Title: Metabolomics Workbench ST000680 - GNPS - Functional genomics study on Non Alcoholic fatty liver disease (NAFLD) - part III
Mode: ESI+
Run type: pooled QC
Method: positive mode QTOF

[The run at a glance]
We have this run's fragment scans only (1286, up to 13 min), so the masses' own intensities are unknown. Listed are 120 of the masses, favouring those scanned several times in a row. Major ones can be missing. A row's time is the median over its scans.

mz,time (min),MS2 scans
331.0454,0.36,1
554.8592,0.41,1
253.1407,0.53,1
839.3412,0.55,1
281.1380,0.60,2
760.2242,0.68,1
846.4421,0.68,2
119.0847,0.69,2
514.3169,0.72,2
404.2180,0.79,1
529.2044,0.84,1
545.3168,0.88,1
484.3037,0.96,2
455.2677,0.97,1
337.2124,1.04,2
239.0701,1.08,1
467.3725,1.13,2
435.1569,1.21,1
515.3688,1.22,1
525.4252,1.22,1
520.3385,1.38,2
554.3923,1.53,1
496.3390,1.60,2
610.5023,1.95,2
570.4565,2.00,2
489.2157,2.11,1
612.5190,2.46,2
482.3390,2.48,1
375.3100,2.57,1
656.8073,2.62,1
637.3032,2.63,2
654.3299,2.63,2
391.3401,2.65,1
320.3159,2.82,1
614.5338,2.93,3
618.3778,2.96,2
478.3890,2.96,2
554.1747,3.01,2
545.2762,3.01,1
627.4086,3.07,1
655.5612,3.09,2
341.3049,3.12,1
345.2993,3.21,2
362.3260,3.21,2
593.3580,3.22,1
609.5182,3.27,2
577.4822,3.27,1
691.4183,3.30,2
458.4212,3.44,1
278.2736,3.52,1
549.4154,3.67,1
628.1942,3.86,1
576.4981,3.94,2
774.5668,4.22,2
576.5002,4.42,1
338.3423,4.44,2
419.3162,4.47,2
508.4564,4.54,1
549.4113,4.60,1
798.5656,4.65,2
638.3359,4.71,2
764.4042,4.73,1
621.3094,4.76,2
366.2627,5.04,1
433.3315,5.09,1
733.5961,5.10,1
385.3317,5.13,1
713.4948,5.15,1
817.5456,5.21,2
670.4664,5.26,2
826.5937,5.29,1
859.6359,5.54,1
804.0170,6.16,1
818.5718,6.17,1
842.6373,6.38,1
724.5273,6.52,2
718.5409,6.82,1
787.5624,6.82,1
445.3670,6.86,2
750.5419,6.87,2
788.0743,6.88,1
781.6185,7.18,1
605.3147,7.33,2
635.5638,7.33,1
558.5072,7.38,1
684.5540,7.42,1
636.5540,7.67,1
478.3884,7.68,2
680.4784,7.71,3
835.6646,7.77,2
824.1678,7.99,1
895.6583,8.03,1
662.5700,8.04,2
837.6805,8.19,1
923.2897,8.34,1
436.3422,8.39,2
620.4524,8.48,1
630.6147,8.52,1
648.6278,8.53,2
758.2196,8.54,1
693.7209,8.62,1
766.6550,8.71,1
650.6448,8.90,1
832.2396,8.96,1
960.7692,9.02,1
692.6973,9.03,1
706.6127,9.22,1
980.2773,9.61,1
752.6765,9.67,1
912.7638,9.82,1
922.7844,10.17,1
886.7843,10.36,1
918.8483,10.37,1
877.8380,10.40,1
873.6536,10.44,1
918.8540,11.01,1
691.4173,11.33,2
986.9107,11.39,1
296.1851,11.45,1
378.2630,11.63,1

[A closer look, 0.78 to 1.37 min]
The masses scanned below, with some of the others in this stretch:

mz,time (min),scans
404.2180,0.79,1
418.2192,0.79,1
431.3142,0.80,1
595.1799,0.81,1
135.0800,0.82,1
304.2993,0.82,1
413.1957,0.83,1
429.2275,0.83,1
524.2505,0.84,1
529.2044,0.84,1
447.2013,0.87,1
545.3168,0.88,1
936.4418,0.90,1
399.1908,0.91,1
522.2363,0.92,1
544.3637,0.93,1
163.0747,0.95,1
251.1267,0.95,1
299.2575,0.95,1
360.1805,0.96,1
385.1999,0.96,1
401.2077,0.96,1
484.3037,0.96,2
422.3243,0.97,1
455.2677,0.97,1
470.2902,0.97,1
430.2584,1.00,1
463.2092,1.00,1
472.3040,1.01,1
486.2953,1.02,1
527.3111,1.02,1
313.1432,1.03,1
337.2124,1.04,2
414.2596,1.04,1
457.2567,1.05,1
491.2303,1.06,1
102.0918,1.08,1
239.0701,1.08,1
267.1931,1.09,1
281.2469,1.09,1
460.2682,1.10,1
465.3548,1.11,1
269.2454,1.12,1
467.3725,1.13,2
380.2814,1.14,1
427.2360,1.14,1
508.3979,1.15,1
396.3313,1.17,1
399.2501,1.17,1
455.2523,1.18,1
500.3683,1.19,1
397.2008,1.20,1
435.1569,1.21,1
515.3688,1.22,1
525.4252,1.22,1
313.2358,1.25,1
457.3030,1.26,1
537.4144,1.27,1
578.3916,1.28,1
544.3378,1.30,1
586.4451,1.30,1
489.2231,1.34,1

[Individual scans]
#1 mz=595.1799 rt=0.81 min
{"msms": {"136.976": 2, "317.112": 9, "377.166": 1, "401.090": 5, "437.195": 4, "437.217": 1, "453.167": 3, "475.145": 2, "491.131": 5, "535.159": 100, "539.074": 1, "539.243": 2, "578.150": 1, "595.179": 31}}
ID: Precursor loses C2H4O2 to 535.159. Tentative formulas, best first: C27H32KN4O9+ 0.13.

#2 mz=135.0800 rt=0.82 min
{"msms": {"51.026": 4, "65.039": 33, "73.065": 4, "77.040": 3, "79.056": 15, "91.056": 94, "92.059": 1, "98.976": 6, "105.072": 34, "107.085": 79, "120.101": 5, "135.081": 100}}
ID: Tentative composition C9H11O+. This spectrum alone may not be enough to confirm it.

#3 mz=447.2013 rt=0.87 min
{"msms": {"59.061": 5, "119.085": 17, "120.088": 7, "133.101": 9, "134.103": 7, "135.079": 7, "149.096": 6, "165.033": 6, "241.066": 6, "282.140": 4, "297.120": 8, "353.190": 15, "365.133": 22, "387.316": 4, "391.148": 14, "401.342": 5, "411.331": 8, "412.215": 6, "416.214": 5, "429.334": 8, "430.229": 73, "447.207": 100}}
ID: By mass alone: 133.101 C10H13+, 119.085 C9H11+, 59.061 C2H7N2+.

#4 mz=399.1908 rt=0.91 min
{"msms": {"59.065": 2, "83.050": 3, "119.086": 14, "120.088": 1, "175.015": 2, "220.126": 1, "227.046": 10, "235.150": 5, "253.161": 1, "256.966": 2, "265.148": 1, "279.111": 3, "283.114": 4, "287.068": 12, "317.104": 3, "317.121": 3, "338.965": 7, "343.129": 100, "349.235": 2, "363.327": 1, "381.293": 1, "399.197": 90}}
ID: Precursor loses C4H8 to 343.129. By mass alone: 119.086 C9H11+.

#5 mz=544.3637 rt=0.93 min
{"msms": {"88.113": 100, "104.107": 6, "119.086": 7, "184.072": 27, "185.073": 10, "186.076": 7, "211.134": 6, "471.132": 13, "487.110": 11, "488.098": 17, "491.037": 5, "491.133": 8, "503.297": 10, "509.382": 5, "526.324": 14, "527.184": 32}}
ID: By mass alone: 119.086 C9H11+, 104.107 C5H14NO+, 88.113 C5H14N+.

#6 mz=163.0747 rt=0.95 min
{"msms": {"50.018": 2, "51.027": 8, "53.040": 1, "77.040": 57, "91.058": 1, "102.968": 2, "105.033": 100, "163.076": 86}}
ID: Tentative composition C10H11O2+. This scan alone may not settle the call.
Peak assignments:
105.033: C7H5O+ (loss of C3H6O)
163.076: C10H11O2+ (precursor)
Possible structures for C10H10O2 [M+H]+ (probability):
[6-(2-methoxyethenyl)cyclohexa-2,4-dien-1-ylidene]methanone, COC=CC1C=CC=CC1=C=O: 10%
1-(7-methoxycyclohepta-1,3,4,6-tetraen-1-yl)ethanone, COC1=CC=C=CC=C1C(C)=O: 9%
Benzoylacetone, CC(=O)CC(=O)c1ccccc1: 7%
cyclopropyl benzoate, O=C(OC1CC1)c1ccccc1: 3%
not listed: 71%

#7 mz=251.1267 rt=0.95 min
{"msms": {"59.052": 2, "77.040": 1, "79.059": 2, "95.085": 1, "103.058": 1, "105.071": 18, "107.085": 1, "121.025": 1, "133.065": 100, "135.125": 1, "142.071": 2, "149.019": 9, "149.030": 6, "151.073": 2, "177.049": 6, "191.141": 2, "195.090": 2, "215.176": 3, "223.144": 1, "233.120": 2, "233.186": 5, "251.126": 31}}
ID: Tentative formulas, best first: C14H19O4+ 0.15.

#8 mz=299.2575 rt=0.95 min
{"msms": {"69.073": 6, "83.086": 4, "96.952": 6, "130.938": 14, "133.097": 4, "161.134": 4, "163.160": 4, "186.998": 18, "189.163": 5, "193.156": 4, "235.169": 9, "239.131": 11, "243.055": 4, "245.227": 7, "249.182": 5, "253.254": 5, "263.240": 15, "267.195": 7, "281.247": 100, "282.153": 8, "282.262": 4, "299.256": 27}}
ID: Ion formula C18H35O3+; adduct and structure open. This scan alone may not settle the call.
Peak assignments:
83.086: C6H11+
245.227: C18H29+ (loss of 3 H2O)
253.254: C17H33O+ (loss of CH2O2)
281.247: C18H33O2+ (loss of H2O)
299.256: C18H35O3+ (precursor)
Possible structures for C18H34O3 [M+H]+ (probability):
FA 18:1+1O, CCCCCCCCC1OC1CCCCCCCC(=O)O: 23%
10-Oxooctadecanoic acid, CCCCCCCCC(=O)CCCCCCCCC(=O)O: 6%
12-Oxooctadecanoic acid, CCCCCCC(=O)CCCCCCCCCCC(=O)O: 6%
not listed: 65%

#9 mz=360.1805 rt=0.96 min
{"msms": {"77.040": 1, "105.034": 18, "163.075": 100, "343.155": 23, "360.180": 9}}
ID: Tentatively Di(propylene glycol) dibenzoate, CC(COCC(C)OC(=O)c1ccccc1)OC(=O)c1ccccc1 or a related isomer (C20H22O5, [M+NH4]+).
Peak assignments:
105.034: C7H5O+
163.075: C10H11O2+
343.155: C20H23O5+ (loss of NH3)
360.180: C20H26NO5+ (precursor)
Possible structures for C20H22O5 [M+NH4]+ (probability):
Di(propylene glycol) dibenzoate, CC(COCC(C)OC(=O)c1ccccc1)OC(=O)c1ccccc1: 40%
3-(3-benzoyloxypropoxy)propyl benzoate, O=C(OCCCOCCCOC(=O)c1ccccc1)c1ccccc1: 8%
2-(2-benzoyloxypropoxy)propyl benzoate, CC(COC(=O)c1ccccc1)OCC(C)OC(=O)c1ccccc1: 4%
2-(1-benzoyloxypropan-2-yloxy)propyl benzoate, CC(COC(=O)c1ccccc1)OC(C)COC(=O)c1ccccc1: 3%
not listed: 45%

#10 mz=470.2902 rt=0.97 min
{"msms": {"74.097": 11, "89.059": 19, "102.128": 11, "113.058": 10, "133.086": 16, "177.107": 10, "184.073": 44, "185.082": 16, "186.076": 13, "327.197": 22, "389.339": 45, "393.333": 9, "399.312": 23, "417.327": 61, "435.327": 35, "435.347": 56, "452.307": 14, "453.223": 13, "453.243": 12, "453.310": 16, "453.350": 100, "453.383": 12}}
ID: By mass alone: 102.128 C6H16N+, 74.097 C4H12N+.

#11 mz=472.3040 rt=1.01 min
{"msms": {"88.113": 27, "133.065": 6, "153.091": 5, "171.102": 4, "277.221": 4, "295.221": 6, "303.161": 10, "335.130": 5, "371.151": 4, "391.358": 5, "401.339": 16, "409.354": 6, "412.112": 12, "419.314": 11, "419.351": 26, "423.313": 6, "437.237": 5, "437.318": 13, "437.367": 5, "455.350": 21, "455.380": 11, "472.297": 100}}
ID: By mass alone: 171.102 C9H15O3+.

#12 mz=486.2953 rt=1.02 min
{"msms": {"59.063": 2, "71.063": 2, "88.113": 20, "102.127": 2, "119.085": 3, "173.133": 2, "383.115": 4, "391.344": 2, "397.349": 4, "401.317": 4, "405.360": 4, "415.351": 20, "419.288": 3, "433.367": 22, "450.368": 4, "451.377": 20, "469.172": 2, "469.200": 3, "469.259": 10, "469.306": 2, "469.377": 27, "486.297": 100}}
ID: By mass alone: 173.133 C13H17+, 119.085 C9H11+, 102.127 C6H16N+, 88.113 C5H14N+.

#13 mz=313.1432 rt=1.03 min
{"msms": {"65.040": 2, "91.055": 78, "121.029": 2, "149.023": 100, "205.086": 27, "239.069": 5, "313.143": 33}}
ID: [M+H]+ of C19H20O4; probably Benzyl butyl phthalate, CCCCOC(=O)c1ccccc1C(=O)OCc1ccccc1 or a near isomer. Likely class: Benzene and substituted derivatives.
Peak assignments:
91.055: C7H7+
149.023: C8H5O3+
205.086: C12H13O3+
313.143: C19H21O4+ (precursor)
Possible structures for C19H20O4 [M+H]+ (probability):
Benzyl butyl phthalate, CCCCOC(=O)c1ccccc1C(=O)OCc1ccccc1: 48%
not listed: 52%

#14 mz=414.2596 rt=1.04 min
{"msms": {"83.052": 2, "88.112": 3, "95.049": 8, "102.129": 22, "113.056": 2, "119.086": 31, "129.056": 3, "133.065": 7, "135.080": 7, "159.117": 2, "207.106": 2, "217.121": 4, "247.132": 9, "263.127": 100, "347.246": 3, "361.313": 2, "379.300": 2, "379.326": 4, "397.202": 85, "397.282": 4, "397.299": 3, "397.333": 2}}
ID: By mass alone: 119.086 C9H11+, 102.129 C6H16N+.

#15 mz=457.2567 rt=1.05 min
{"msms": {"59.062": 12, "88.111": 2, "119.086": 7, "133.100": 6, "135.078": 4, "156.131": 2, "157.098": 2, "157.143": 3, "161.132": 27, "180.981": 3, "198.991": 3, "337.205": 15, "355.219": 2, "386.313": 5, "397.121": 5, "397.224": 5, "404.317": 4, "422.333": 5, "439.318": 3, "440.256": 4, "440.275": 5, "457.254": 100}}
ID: By mass alone: 161.132 C12H17+, 119.086 C9H11+.

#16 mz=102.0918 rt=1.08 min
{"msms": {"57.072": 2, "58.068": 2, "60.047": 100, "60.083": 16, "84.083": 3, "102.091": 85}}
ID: Tentative composition C5H12NO+.

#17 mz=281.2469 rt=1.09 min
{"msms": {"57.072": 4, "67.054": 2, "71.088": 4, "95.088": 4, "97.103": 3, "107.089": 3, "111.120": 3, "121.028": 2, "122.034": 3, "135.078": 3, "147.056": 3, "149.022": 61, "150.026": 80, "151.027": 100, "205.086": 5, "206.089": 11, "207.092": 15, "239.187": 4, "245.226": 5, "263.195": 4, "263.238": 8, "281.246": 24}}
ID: Tentative composition C18H33O2+. This ion alone may not settle the call. Much of the strong signal is not assigned to this ion.

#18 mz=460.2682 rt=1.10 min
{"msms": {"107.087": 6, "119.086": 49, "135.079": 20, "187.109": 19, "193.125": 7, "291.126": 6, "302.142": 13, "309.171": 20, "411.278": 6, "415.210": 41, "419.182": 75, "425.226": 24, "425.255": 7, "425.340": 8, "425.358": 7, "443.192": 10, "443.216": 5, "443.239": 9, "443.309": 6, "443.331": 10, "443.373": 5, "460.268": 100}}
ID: Precursor loses C2H7N to 415.210. By mass alone: 119.086 C9H11+.

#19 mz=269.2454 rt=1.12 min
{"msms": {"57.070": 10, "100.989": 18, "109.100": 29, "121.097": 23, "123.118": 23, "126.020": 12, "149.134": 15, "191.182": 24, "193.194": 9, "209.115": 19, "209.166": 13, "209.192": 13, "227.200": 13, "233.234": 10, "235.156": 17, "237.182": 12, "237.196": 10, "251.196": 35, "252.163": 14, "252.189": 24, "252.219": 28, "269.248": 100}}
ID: Precursor loses NH3 to 252.219. By mass alone: 109.100 C8H13+, 57.070 C4H9+.

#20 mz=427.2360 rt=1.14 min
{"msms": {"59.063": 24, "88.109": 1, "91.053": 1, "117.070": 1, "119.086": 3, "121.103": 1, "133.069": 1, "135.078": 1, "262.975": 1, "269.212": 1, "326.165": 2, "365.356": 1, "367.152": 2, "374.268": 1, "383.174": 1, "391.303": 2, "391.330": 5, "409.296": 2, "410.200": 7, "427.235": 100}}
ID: By mass alone: 119.086 C9H11+, 117.070 C9H9+.

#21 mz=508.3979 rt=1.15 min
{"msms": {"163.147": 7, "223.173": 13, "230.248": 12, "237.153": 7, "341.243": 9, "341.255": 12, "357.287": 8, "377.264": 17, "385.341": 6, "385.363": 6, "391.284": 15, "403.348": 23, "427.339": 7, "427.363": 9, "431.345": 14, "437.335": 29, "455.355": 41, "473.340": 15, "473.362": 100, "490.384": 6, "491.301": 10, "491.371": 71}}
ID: Precursor loses NH3 to 491.371, H2O + NH3 to 473.362.

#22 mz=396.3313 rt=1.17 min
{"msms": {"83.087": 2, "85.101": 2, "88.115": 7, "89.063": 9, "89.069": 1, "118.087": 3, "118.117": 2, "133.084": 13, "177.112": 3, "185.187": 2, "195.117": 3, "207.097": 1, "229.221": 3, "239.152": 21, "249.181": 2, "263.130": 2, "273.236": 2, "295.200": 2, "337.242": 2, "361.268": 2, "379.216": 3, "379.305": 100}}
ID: Precursor loses NH3 to 379.305.

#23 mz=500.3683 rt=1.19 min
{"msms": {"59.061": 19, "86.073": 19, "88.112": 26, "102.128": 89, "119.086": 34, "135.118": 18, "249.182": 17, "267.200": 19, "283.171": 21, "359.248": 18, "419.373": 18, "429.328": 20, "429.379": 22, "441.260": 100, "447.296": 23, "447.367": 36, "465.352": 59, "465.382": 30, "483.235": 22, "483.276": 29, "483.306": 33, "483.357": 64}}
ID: By mass alone: 119.086 C9H11+, 102.128 C6H16N+, 88.112 C5H14N+, 59.061 C2H7N2+.

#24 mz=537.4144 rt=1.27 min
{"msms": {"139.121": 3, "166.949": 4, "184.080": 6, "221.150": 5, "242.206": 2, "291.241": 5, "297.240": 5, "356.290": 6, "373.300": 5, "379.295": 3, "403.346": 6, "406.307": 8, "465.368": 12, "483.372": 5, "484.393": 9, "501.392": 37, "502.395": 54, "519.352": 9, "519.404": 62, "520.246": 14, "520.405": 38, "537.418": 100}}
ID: Precursor loses H2O to 519.404, 2 H2O to 501.392.

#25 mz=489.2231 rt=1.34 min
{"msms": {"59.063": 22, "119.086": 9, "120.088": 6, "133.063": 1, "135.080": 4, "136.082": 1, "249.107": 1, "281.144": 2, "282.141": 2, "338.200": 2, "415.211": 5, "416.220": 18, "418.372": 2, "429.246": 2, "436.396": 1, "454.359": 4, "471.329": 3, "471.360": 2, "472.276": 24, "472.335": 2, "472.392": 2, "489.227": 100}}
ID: By mass alone: 135.080 C9H11O+, 119.086 C9H11+.

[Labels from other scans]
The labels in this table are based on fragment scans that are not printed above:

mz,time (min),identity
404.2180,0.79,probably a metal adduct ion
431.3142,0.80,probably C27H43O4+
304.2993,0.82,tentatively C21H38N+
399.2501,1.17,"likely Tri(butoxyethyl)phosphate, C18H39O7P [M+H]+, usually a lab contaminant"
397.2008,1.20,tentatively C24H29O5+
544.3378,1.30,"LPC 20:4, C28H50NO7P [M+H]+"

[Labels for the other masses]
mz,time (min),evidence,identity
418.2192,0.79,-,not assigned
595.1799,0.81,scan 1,not assigned
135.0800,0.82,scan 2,tentatively C9H11O+
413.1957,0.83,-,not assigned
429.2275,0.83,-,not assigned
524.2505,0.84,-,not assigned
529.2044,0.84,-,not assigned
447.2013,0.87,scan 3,not assigned
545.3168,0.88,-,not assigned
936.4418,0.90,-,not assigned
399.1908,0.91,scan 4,not assigned
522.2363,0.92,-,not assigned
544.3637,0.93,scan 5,not assigned
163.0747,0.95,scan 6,tentatively C10H11O2+
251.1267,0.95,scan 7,not assigned
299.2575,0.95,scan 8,probably C18H35O3+
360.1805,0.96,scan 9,"tentatively Di(propylene glycol) dibenzoate or an isomer, C20H22O5 [M+NH4]+, usually a lab contaminant"
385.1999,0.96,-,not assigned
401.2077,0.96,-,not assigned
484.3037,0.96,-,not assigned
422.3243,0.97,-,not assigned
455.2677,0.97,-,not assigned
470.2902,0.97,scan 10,not assigned
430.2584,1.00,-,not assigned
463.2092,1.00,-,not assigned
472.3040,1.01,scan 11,not assigned
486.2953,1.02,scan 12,not assigned
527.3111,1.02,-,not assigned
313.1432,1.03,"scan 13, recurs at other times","likely Benzyl butyl phthalate or an isomer, C19H20O4 [M+H]+, usually a lab contaminant (perhaps background, or a peak's tail)"
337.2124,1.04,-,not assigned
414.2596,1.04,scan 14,not assigned
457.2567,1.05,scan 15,not assigned
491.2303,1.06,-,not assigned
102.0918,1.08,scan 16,tentatively C5H12NO+
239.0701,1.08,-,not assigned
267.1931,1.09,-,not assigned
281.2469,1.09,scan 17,tentatively C18H33O2+ (the spectrum may be mixed)
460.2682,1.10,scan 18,not assigned
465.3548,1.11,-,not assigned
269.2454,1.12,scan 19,not assigned
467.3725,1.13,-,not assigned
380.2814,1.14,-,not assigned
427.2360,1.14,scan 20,not assigned
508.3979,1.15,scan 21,not assigned
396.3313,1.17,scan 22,not assigned
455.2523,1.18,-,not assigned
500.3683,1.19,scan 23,not assigned
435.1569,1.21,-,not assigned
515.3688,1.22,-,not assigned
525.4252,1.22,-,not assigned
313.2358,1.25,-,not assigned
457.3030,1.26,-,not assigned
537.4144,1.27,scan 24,not assigned
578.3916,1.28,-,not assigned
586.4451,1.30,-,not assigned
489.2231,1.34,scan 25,not assigned